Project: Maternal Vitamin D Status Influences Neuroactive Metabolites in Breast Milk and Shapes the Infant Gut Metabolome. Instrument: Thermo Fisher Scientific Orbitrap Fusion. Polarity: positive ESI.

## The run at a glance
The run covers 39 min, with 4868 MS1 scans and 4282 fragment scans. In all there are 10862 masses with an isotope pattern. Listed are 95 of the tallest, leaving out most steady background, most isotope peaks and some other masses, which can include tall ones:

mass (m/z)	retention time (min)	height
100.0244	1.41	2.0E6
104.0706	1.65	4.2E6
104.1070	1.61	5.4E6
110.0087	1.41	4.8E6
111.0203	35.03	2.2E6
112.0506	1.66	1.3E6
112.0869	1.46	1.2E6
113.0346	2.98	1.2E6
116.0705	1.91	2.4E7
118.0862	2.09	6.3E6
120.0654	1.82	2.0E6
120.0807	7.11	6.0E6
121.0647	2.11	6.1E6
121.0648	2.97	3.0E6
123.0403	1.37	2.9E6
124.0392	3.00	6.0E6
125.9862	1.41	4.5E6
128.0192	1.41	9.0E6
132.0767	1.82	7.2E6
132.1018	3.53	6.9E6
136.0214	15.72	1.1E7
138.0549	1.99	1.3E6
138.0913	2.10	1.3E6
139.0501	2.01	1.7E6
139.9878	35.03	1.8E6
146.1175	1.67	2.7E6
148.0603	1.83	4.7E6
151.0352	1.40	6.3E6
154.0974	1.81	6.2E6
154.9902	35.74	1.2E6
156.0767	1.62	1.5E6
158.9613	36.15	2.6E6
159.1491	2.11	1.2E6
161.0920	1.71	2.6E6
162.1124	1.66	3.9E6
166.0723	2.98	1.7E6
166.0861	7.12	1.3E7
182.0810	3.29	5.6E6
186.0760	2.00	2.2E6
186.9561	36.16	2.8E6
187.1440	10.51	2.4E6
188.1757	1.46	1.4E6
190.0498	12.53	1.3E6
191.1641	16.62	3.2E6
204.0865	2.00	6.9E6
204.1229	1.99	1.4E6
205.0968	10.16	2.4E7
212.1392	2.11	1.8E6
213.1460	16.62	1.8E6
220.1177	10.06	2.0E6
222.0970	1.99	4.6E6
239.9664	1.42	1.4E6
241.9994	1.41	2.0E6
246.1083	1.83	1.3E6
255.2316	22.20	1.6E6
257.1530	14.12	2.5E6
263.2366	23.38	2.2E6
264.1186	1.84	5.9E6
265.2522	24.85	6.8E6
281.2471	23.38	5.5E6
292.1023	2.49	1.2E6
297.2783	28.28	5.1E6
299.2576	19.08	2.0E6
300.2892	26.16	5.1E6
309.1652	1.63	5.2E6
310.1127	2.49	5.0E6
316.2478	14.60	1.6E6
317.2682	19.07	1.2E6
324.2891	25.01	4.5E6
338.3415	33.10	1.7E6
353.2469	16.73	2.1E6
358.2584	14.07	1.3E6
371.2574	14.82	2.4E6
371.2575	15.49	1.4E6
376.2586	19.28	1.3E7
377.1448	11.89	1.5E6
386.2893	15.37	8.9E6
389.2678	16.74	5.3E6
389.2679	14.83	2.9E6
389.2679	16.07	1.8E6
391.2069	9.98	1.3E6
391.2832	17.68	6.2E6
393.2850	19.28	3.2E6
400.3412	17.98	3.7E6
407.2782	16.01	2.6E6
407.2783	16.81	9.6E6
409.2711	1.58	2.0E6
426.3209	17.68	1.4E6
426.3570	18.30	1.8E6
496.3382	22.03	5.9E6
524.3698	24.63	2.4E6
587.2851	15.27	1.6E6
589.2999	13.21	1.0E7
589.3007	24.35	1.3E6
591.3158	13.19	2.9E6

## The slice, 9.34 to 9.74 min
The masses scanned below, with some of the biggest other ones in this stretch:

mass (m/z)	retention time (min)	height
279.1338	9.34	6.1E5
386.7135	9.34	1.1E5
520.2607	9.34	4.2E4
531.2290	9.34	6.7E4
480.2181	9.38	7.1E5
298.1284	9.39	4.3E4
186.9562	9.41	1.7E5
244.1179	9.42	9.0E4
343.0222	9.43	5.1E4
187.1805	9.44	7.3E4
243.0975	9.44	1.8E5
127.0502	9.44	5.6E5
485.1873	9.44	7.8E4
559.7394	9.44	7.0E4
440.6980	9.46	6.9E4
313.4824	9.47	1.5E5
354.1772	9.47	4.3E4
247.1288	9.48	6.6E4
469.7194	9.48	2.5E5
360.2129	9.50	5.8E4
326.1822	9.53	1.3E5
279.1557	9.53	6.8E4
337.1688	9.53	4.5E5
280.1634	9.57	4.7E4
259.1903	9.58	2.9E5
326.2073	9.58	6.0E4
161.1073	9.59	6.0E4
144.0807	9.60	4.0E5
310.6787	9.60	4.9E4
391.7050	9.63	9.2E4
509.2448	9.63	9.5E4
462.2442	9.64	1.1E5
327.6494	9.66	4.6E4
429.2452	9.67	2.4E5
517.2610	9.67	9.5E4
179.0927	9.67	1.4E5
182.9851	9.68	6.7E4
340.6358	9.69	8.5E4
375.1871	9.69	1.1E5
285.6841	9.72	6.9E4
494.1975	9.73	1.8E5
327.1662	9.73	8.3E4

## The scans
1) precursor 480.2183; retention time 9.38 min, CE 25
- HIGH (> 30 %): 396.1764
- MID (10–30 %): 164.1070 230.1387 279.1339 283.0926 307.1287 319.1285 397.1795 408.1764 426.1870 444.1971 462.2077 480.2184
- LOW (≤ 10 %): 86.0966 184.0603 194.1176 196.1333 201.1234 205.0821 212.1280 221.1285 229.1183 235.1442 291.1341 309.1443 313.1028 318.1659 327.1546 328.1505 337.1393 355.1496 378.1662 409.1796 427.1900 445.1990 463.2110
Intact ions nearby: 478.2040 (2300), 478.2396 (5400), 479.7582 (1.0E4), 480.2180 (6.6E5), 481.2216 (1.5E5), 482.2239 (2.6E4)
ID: C19H34N3O11+; most likely C19H33N3O11 as [M+H]+. No structure assigned.
Chance of each structure for C19H33N3O11 [M+H]+:
- CC(C)CC(NCC(=O)C(O)C(O)C(O)CO)C(=O)NC(CC(=O)O)C(=O)NC(C)C(=O)O (in silico) (0.12)
- none of these (0.88)
Peak assignments:
- m/z 480.2184 C19H34N3O11+ (precursor)
- m/z 462.2077 C19H32N3O10+ (H2O lost)
- m/z 444.1971 C19H30N3O9+ (2 H2O lost)
- m/z 426.1870 C19H28N3O8+ (3 H2O lost)
- m/z 408.1764 C19H26N3O7+
- m/z 396.1764 C18H26N3O7+
- m/z 378.1662 C18H24N3O6+
- m/z 319.1285 C16H19N2O5+
- m/z 318.1659 C13H24N3O6+ (C6H10O5 lost)
- m/z 230.1387 C11H20NO4+
- m/z 229.1183 C10H17N2O4+
- m/z 196.1333 C11H18NO2+
- m/z 194.1176 C11H16NO2+
- m/z 164.1070 C10H14NO+
- m/z 86.0966 C5H12N+

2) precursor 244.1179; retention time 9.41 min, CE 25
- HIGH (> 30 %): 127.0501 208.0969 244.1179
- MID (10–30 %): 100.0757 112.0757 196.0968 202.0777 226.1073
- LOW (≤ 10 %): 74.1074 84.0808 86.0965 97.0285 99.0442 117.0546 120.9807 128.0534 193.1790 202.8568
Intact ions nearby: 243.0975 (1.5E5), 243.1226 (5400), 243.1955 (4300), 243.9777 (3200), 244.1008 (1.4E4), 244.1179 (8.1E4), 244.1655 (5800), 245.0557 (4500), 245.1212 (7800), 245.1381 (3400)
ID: Ion formula probably C11H18NO5+.
Peak assignments:
- m/z 244.1179 C11H18NO5+ (precursor)
- m/z 226.1073 C11H16NO4+ (H2O lost)
- m/z 208.0969 C11H14NO3+ (2 H2O lost)
- m/z 196.0968 C10H14NO3+ (CH4O2 lost)
- m/z 117.0546 C5H9O3+ (C6H9NO2 lost)
- m/z 112.0757 C6H10NO+ (C5H8O4 lost)
- m/z 100.0757 C5H10NO+ (C6H8O4 lost)
- m/z 99.0442 C5H7O2+ (C6H11NO3 lost)
- m/z 97.0285 C5H5O2+ (C6H13NO3 lost)
- m/z 86.0965 C5H12N+ (C6H6O5 lost)
- m/z 84.0808 C5H10N+ (C6H8O5 lost)

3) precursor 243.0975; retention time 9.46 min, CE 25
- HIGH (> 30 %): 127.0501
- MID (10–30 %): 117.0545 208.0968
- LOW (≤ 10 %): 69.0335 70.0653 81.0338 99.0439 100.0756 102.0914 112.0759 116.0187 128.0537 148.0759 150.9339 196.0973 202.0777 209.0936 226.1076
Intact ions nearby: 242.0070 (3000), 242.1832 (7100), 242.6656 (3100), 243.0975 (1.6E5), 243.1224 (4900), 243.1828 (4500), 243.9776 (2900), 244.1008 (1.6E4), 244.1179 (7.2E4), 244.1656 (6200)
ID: Formula C10H14N2O5, ion [M+H]+. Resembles Thymidine (Cc1cn(C2CC(O)C(CO)O2)c(=O)nc1O) but not peak for peak; possibly an isomer.
Peak assignments:
- m/z 127.0501 C5H7N2O2+ (C5H8O3 lost)
- m/z 117.0545 C5H9O3+ (C5H6N2O2 lost)
- m/z 99.0439 C5H7O2+ (C5H8N2O3 lost)
- m/z 81.0338 C5H5O+ (C5H10N2O4 lost)
- m/z 69.0335 C4H5O+ (C6H10N2O4 lost)

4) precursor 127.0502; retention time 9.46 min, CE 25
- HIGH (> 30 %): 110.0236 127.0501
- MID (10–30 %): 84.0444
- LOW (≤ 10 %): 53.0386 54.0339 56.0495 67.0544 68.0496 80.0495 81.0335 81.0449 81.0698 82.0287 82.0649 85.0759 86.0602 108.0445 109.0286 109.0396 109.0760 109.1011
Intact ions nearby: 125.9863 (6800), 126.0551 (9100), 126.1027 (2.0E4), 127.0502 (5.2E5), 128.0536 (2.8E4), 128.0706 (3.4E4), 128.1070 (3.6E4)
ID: [M+H]+ of Thymine (C5H6N2O2); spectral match. Cc1cnc(O)nc1O. Compound class: Organoheterocyclic compounds / Diazines.
Peak assignments:
- m/z 127.0501 C5H7N2O2+ (precursor)
- m/z 110.0236 C5H4NO2+ (NH3 lost)
- m/z 109.0396 C5H5N2O+ (H2O lost)
- m/z 84.0444 C4H6NO+ (HNCO lost)
- m/z 82.0287 C4H4NO+ (CH3NO lost)
- m/z 81.0449 C4H5N2+ (CH2O2 lost)
- m/z 56.0495 C3H6N+ (C2HNO2 lost)
- m/z 54.0339 C3H4N+ (C2H3NO2 lost)

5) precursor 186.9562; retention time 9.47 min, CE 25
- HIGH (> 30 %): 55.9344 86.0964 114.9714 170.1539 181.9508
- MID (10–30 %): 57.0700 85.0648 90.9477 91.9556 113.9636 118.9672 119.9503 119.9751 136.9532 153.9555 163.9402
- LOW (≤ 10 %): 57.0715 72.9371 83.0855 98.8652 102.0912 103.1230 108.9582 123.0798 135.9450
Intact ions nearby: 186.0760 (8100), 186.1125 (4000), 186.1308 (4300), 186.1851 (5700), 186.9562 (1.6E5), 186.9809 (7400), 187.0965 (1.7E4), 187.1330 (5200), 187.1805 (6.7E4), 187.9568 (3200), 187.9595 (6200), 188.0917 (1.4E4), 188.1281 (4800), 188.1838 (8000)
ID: Reads as inorganic or metal-containing ion.

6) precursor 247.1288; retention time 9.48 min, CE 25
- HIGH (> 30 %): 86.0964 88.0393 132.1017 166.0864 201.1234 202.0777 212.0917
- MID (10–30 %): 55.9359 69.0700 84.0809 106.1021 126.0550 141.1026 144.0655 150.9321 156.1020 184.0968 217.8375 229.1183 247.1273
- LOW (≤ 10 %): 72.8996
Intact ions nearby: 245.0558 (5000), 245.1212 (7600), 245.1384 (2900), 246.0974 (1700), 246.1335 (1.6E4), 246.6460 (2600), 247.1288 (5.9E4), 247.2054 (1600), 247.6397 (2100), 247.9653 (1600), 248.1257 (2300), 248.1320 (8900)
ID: C10H19N2O5+; most likely C10H18N2O5 as [M+H]+. No structure assigned. Class: Carboxylic acids and derivatives.
Chance of each structure for C10H18N2O5 [M+H]+:
- Asp-Ile, CCC(C)C(NC(=O)C(N)CC(=O)O)C(=O)O (0.09)
- aspartylleucine, CC(C)CC(NC(=O)C(N)CC(=O)O)C(=O)O (0.04)
- none of these (0.87)
Peak assignments:
- m/z 247.1273 C10H19N2O5+ (precursor)
- m/z 229.1183 C10H17N2O4+ (H2O lost)
- m/z 212.0917 C10H14NO4+ (H2O + NH3 lost)
- m/z 201.1234 C9H17N2O3+ (CH2O2 lost)
- m/z 184.0968 C9H14NO3+ (CH5NO2 lost)
- m/z 166.0864 C9H12NO2+
- m/z 156.1020 C8H14NO2+ (C2H5NO3 lost)
- m/z 144.0655 C6H10NO3+ (C4H9NO2 lost)
- m/z 141.1026 C7H13N2O+ (C3H6O4 lost)
- m/z 132.1017 C6H14NO2+ (C4H5NO3 lost)
- m/z 126.0550 C6H8NO2+ (C4H11NO3 lost)
- m/z 88.0393 C3H6NO2+ (C7H13NO3 lost)
- m/z 86.0964 C5H12N+ (C5H7NO5 lost)
- m/z 84.0809 C5H10N+ (C5H9NO5 lost)
- m/z 69.0700 C5H9+ (C5H10N2O5 lost)

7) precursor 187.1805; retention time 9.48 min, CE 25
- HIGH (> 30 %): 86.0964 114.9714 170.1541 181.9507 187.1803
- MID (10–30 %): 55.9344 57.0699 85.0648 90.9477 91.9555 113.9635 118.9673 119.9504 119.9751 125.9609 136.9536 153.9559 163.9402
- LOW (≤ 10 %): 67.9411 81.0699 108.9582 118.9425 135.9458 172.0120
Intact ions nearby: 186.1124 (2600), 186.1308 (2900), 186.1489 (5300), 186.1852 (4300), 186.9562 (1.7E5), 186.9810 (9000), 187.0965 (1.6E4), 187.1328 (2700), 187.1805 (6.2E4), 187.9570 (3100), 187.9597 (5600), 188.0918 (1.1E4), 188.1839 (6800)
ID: Ion formula C10H23N2O+; adduct and structure open. Much of the strong signal is not assigned to this ion. The spectrum may be mixed.

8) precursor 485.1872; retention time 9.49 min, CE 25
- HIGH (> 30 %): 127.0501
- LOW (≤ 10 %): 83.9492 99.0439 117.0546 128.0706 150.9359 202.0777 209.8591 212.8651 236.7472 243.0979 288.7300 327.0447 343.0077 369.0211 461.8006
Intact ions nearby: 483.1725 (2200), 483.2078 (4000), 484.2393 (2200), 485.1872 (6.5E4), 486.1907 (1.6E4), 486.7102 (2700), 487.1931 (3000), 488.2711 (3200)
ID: Appears at about the same time as scan 3, and the two masses fit one molecule, C10H14N2O5, as [M+H]+ there and [2M+H]+ here. So this ion is probably C20H29N4O10+.
Peak assignments:
- m/z 243.0979 C10H15N2O5+
- m/z 127.0501 C5H7N2O2+
- m/z 117.0546 C5H9O3+
- m/z 99.0439 C5H7O2+

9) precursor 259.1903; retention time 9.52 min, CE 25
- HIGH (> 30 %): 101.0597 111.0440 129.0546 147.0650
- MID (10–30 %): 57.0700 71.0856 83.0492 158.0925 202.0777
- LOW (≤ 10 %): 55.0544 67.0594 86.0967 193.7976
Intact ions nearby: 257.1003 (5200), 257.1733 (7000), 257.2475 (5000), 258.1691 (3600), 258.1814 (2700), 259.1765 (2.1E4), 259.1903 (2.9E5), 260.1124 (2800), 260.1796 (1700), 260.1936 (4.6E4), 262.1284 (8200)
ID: [M+H]+ of C14H26O4; probably Mono(2-ethylhexyl) adipate, CCCCC(CC)COC(=O)CCCCC(=O)O or a near isomer. Class: Fatty Acyls.
Chance of each structure for C14H26O4 [M+H]+:
- Mono(2-ethylhexyl) adipate, CCCCC(CC)COC(=O)CCCCC(=O)O (0.20)
- Diisobutyl adipate, CC(C)COC(=O)CCCCC(=O)OCC(C)C (0.04)
- none of these (0.76)
Peak assignments:
- m/z 147.0650 C6H11O4+ (C8H16 lost)
- m/z 129.0546 C6H9O3+ (C8H18O lost)
- m/z 111.0440 C6H7O2+
- m/z 101.0597 C5H9O2+ (C9H18O2 lost)
- m/z 83.0492 C5H7O+ (C9H20O3 lost)
- m/z 71.0856 C5H11+ (C9H16O4 lost)
- m/z 57.0700 C4H9+
- m/z 55.0544 C4H7+

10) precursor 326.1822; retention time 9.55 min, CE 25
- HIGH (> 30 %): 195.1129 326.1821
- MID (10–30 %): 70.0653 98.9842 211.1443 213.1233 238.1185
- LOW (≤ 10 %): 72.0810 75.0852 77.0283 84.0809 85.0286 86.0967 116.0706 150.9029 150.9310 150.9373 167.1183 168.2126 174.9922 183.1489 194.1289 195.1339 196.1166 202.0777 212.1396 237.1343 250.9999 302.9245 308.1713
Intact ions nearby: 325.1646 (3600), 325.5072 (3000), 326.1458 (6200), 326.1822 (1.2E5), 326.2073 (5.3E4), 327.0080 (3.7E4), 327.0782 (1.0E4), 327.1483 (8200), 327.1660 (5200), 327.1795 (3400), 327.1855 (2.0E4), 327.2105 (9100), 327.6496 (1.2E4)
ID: Ion formula probably C14H24N5O4+.
Peak assignments:
- m/z 326.1821 C14H24N5O4+ (precursor)
- m/z 308.1713 C14H22N5O3+ (H2O lost)
- m/z 238.1185 C11H16N3O3+ (C3H8N2O lost)
- m/z 213.1233 C10H17N2O3+ (C4H7N3O lost)
- m/z 212.1396 C10H18N3O2+ (C4H6N2O2 lost)
- m/z 211.1443 C11H19N2O2+ (C3H5N3O2 lost)
- m/z 195.1129 C10H15N2O2+ (C4H9N3O2 lost)
- m/z 194.1289 C10H16N3O+ (C4H8N2O3 lost)
- m/z 183.1489 C10H19N2O+ (C4H5N3O3 lost)
- m/z 167.1183 C9H15N2O+ (C5H9N3O3 lost)
- m/z 116.0706 C5H10NO2+
- m/z 86.0967 C5H12N+
- m/z 70.0653 C4H8N+

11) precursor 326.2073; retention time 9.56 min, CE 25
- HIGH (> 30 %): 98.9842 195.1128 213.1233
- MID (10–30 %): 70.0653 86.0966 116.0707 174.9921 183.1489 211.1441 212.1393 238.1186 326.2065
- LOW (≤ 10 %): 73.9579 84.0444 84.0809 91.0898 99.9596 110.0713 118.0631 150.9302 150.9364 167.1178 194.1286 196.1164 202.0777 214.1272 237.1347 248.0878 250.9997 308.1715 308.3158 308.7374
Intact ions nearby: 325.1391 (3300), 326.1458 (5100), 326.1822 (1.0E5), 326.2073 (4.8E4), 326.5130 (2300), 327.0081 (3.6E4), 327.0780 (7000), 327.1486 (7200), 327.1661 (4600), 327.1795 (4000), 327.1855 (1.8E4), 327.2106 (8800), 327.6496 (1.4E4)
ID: C16H28N3O4+; most likely C16H27N3O4 as [M+H]+. No structure assigned.
Chance of each structure for C16H27N3O4 [M+H]+:
- Ile-Pro-Pro, CCC(C)C(N)C(=O)N1CCCC1C(=O)N1CCCC1C(=O)O (0.25)
- Leu-Pro-Pro, CC(C)CC(N)C(=O)N1CCCC1C(=O)N1CCCC1C(=O)O (0.15)
- Pro-Ile-Pro, CCC(C)C(NC(=O)C1CCCN1)C(=O)N1CCCC1C(=O)O (0.05)
- none of these (0.55)
Peak assignments:
- m/z 326.2065 C16H28N3O4+ (precursor)
- m/z 238.1186 C11H16N3O3+ (C5H12O lost)
- m/z 213.1233 C10H17N2O3+ (C6H11NO lost)
- m/z 212.1393 C10H18N3O2+ (C6H10O2 lost)
- m/z 211.1441 C11H19N2O2+ (C5H9NO2 lost)
- m/z 195.1128 C10H15N2O2+ (C6H13NO2 lost)
- m/z 183.1489 C10H19N2O+ (C6H9NO3 lost)
- m/z 167.1178 C9H15N2O+ (C7H13NO3 lost)
- m/z 116.0707 C5H10NO2+
- m/z 110.0713 C5H8N3+
- m/z 86.0966 C5H12N+
- m/z 70.0653 C4H8N+

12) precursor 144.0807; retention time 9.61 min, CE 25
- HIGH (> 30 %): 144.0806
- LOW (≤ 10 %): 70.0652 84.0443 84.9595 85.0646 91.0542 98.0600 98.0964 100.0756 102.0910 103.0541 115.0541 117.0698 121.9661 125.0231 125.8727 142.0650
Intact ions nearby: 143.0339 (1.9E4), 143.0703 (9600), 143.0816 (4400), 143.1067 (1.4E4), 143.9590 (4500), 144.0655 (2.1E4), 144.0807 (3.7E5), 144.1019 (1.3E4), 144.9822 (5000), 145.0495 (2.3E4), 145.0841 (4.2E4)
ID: Ion formula C10H10N+; adduct and structure open.

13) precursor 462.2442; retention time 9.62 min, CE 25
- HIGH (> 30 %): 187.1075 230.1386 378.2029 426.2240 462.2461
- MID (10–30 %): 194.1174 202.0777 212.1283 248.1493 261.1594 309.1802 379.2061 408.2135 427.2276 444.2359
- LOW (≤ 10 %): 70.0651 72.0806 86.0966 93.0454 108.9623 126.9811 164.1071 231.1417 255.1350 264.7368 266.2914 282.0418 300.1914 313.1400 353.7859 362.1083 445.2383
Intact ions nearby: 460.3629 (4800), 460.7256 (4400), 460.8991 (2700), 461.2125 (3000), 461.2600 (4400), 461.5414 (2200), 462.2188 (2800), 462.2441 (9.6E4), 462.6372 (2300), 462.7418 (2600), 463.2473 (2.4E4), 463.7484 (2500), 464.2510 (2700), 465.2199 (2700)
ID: C20H36N3O9+; most likely C20H35N3O9 as [M+H]+. No structure assigned. Class: Carboxylic acids and derivatives.
Chance of each structure for C20H35N3O9 [M+H]+:
- CCC(C)C(NCC(=O)C(O)C(O)C(O)CO)C(=O)N1CCCC1C(=O)NC(C)C(=O)O (in silico) (0.09)
- CC(C)CC(NCC(=O)C(O)C(O)C(O)CO)C(=O)N1CCCC1C(=O)NC(C)C(=O)O (in silico) (0.09)
- none of these (0.82)
Peak assignments:
- m/z 462.2461 C20H36N3O9+ (precursor)
- m/z 426.2240 C20H32N3O7+ (2 H2O lost)
- m/z 408.2135 C20H30N3O6+ (3 H2O lost)
- m/z 378.2029 C19H28N3O5+
- m/z 313.1400 C14H21N2O6+ (C6H15NO3 lost)
- m/z 309.1802 C16H25N2O4+ (C4H11NO5 lost)
- m/z 300.1914 C14H26N3O4+ (C6H10O5 lost)
- m/z 248.1493 C11H22NO5+
- m/z 230.1386 C11H20NO4+
- m/z 212.1283 C11H18NO3+
- m/z 194.1174 C11H16NO2+
- m/z 187.1075 C8H15N2O3+
- m/z 164.1071 C10H14NO+
- m/z 93.0454 C5H5N2+
- m/z 86.0966 C5H12N+
- m/z 72.0806 C4H10N+
- m/z 70.0651 C4H8N+

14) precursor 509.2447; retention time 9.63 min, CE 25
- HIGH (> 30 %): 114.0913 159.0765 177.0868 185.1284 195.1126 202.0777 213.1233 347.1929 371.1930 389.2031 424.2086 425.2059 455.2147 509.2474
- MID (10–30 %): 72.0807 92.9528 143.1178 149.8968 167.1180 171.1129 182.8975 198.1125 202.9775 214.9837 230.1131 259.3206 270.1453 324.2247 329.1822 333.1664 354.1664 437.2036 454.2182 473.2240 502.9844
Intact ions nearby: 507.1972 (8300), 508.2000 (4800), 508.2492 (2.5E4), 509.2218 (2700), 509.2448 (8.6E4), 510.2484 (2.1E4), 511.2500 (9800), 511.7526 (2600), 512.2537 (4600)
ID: Mass differences fit 2 H2O to 473.2240, C6H10O5 to 347.1929, C6H12O6 to 329.1822. Low-mass fragments fit 171.1129 C8H15N2O2+, 167.1180 C9H15N2O+, 159.0765 C6H11N2O3+, 143.1178 C7H15N2O+, 114.0913 C6H12NO+, 72.0807 C4H10N+. Formula candidates: C20H37N4O11+, score 0.40. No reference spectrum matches.

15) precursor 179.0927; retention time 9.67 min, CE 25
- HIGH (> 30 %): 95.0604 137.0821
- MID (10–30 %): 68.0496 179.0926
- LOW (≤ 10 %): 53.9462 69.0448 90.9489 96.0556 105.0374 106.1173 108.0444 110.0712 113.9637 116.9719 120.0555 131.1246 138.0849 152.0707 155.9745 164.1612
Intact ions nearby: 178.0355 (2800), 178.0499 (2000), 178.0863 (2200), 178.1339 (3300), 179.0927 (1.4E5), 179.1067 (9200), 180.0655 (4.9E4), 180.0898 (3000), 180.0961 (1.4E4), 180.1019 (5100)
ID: C8H11N4O+; most likely C8H10N4O as [M+H]+. No structure assigned.
Peak assignments:
- m/z 179.0926 C8H11N4O+ (precursor)
- m/z 137.0821 C6H9N4+ (C2H2O lost)
- m/z 120.0555 C6H6N3+ (C2H5NO lost)
- m/z 110.0712 C5H8N3+ (C3H3NO lost)
- m/z 108.0444 C6H6NO+ (C2H5N3 lost)
- m/z 95.0604 C5H7N2+ (C3H4N2O lost)
- m/z 69.0448 C3H5N2+ (C5H6N2O lost)
- m/z 68.0496 C4H6N+ (C4H5N3O lost)

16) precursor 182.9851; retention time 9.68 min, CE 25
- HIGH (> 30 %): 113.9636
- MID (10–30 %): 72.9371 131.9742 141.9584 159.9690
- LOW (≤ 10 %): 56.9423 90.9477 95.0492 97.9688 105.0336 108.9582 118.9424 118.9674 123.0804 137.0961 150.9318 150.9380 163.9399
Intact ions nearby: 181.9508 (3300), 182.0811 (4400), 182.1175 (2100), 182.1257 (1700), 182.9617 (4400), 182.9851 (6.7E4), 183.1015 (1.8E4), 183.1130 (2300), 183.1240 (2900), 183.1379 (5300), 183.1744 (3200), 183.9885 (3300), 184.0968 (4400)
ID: Reads as inorganic or metal-containing ion.

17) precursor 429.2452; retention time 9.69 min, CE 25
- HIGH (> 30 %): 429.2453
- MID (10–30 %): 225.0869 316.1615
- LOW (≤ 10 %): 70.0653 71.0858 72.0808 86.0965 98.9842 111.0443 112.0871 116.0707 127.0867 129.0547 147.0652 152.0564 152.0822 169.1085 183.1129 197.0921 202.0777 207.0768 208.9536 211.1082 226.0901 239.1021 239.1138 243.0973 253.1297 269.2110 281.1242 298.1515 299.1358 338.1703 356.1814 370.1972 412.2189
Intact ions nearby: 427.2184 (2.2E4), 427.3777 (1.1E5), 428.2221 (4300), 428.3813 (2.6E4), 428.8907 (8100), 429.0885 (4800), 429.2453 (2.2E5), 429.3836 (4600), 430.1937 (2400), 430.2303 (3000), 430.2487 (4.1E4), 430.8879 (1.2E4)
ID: Ion formula probably C18H33N6O6+.
Peak assignments:
- m/z 429.2453 C18H33N6O6+ (precursor)
- m/z 412.2189 C18H30N5O6+ (NH3 lost)
- m/z 370.1972 C17H28N3O6+ (CH5N3 lost)
- m/z 356.1814 C16H26N3O6+ (C2H7N3 lost)
- m/z 338.1703 C16H24N3O5+ (C2H9N3O lost)
- m/z 316.1615 C12H22N5O5+ (C6H11NO lost)
- m/z 299.1358 C12H19N4O5+ (C6H14N2O lost)
- m/z 298.1515 C12H20N5O4+ (C6H13NO2 lost)
- m/z 281.1242 C12H17N4O4+ (C6H16N2O2 lost)
- m/z 253.1297 C11H17N4O3+ (C7H16N2O3 lost)
- m/z 243.0973 C10H15N2O5+ (C8H18N4O lost)
- m/z 239.1138 C10H15N4O3+ (C8H18N2O3 lost)
- m/z 239.1021 C11H15N2O4+ (C7H18N4O2 lost)
- m/z 225.0869 C10H13N2O4+
- m/z 211.1082 C10H15N2O3+
- m/z 207.0768 C10H11N2O3+
- m/z 197.0921 C9H13N2O3+
- m/z 183.1129 C9H15N2O2+
- m/z 169.1085 C7H13N4O+
- m/z 152.0822 C7H10N3O+
- m/z 152.0564 C5H6N5O+
- m/z 147.0652 C6H11O4+
- m/z 129.0547 C6H9O3+
- m/z 127.0867 C6H11N2O+
- m/z 116.0707 C5H10NO2+
- m/z 112.0871 C5H10N3+
- m/z 111.0443 C6H7O2+
- m/z 86.0965 C5H12N+
- m/z 72.0808 C4H10N+
- m/z 71.0858 C5H11+
- m/z 70.0653 C4H8N+

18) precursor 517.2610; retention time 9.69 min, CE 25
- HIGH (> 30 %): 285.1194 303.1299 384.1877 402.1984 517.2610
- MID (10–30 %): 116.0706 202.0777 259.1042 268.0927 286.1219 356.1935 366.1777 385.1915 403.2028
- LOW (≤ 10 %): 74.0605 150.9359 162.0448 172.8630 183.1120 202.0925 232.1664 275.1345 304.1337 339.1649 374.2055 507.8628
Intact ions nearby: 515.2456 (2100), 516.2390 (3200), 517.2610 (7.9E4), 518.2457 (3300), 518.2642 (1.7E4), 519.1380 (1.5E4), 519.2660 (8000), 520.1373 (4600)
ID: C21H37N6O9+; most likely C21H36N6O9 as [M+H]+. No structure assigned. Class: Carboxylic acids and derivatives.
Peak assignments:
- m/z 517.2610 C21H37N6O9+ (precursor)
- m/z 402.1984 C16H28N5O7+ (C5H9NO2 lost)
- m/z 384.1877 C16H26N5O6+ (C5H11NO3 lost)
- m/z 366.1777 C16H24N5O5+ (C5H13NO4 lost)
- m/z 356.1935 C15H26N5O5+ (C6H11NO4 lost)
- m/z 303.1299 C11H19N4O6+
- m/z 285.1194 C11H17N4O5+
- m/z 275.1345 C10H19N4O5+
- m/z 268.0927 C11H14N3O5+
- m/z 259.1042 C9H15N4O5+
- m/z 183.1120 C9H15N2O2+
- m/z 116.0706 C5H10NO2+
- m/z 74.0605 C3H8NO+

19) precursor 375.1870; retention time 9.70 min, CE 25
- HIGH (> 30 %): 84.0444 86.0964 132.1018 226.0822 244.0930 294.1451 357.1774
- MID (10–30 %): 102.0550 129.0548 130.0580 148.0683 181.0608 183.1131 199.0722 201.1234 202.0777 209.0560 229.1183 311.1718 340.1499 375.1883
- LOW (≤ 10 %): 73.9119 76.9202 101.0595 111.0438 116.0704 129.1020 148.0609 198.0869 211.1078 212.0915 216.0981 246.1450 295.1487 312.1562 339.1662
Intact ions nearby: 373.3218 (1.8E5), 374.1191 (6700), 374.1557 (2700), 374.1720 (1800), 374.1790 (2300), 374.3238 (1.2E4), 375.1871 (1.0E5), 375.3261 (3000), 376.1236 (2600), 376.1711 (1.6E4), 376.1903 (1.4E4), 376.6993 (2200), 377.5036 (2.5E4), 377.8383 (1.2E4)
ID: C15H27N4O7+; most likely C15H26N4O7 as [M+H]+. No structure assigned.
Peak assignments:
- m/z 375.1883 C15H27N4O7+ (precursor)
- m/z 357.1774 C15H25N4O6+ (H2O lost)
- m/z 340.1499 C15H22N3O6+ (H2O + NH3 lost)
- m/z 339.1662 C15H23N4O5+ (2 H2O lost)
- m/z 312.1562 C14H22N3O5+ (CH5NO2 lost)
- m/z 311.1718 C14H23N4O4+ (CH2O2 + H2O lost)
- m/z 294.1451 C14H20N3O4+
- m/z 246.1450 C10H20N3O4+ (C5H7NO3 lost)
- m/z 244.0930 C9H14N3O5+ (C6H13NO2 lost)
- m/z 229.1183 C10H17N2O4+ (C5H10N2O3 lost)
- m/z 226.0822 C9H12N3O4+ (C6H15NO3 lost)
- m/z 216.0981 C8H14N3O4+ (C7H13NO3 lost)
- m/z 212.0915 C10H14NO4+ (C5H13N3O3 lost)
- m/z 211.1078 C10H15N2O3+ (C5H12N2O4 lost)
- m/z 201.1234 C9H17N2O3+ (C6H10N2O4 lost)
- m/z 199.0722 C8H11N2O4+ (C7H16N2O3 lost)
- m/z 198.0869 C8H12N3O3+ (C7H15NO4 lost)
- m/z 183.1131 C9H15N2O2+ (C6H12N2O5 lost)
- m/z 181.0608 C8H9N2O3+ (C7H18N2O4 lost)
- m/z 148.0609 C5H10NO4+
- m/z 132.1018 C6H14NO2+
- m/z 129.1020 C6H13N2O+
- m/z 129.0548 C6H9O3+
- m/z 116.0704 C5H10NO2+
- m/z 111.0438 C6H7O2+
- m/z 102.0550 C4H8NO2+
- m/z 101.0595 C5H9O2+
- m/z 86.0964 C5H12N+
- m/z 84.0444 C4H6NO+

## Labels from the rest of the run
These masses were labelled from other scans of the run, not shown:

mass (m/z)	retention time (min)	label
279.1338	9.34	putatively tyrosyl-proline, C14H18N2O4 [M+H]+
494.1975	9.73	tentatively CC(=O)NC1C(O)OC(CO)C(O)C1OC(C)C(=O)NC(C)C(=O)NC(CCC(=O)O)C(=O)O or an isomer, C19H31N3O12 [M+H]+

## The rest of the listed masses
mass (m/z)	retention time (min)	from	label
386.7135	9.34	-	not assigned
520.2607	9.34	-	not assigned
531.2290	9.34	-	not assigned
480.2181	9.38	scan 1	probably C19H33N3O11 [M+H]+
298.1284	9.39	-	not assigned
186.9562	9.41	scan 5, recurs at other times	probably an inorganic or metal-containing ion (perhaps background, or a peak's tail)
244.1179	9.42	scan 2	tentatively C11H18NO5+
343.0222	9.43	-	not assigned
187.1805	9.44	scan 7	probably C10H23N2O+ (the spectrum may be mixed)
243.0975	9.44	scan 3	tentatively Thymidine or an isomer, C10H14N2O5 [M+H]+
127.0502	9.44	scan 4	putatively Thymine, C5H6N2O2 [M+H]+
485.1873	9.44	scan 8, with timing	probably [2M+H]+ of the molecule that gives 243.0975 (tentatively Thymidine or an isomer)
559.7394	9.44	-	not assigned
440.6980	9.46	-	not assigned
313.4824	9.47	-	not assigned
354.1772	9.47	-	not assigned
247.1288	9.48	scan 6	probably C10H18N2O5 [M+H]+
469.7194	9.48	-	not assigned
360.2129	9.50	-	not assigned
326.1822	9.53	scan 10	tentatively C14H24N5O4+
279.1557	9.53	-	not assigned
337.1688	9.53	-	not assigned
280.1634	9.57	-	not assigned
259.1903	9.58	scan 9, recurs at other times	likely Mono(2-ethylhexyl) adipate or an isomer, C14H26O4 [M+H]+, usually a lab contaminant (perhaps background, or a peak's tail)
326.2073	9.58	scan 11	probably C16H27N3O4 [M+H]+
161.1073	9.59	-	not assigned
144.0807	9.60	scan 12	probably C10H10N+
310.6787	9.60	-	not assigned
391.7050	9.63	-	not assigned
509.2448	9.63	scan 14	not assigned
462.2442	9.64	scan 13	probably C20H35N3O9 [M+H]+
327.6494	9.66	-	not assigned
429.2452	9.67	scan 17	tentatively C18H33N6O6+
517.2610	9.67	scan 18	probably C21H36N6O9 [M+H]+
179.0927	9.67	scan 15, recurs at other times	probably C8H10N4O [M+H]+ (perhaps background, or a peak's tail)
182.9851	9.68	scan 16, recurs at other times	probably an inorganic or metal-containing ion (perhaps background, or a peak's tail)
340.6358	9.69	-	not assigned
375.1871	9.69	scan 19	probably C15H26N4O7 [M+H]+
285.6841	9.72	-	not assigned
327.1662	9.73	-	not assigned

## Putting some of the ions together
- At 9.44 min, 2 masses probably come from one molecule, tentatively Thymidine or an isomer (C10H14N2O5): 243.0975 [M+H]+ and 485.1873 [2M+H]+.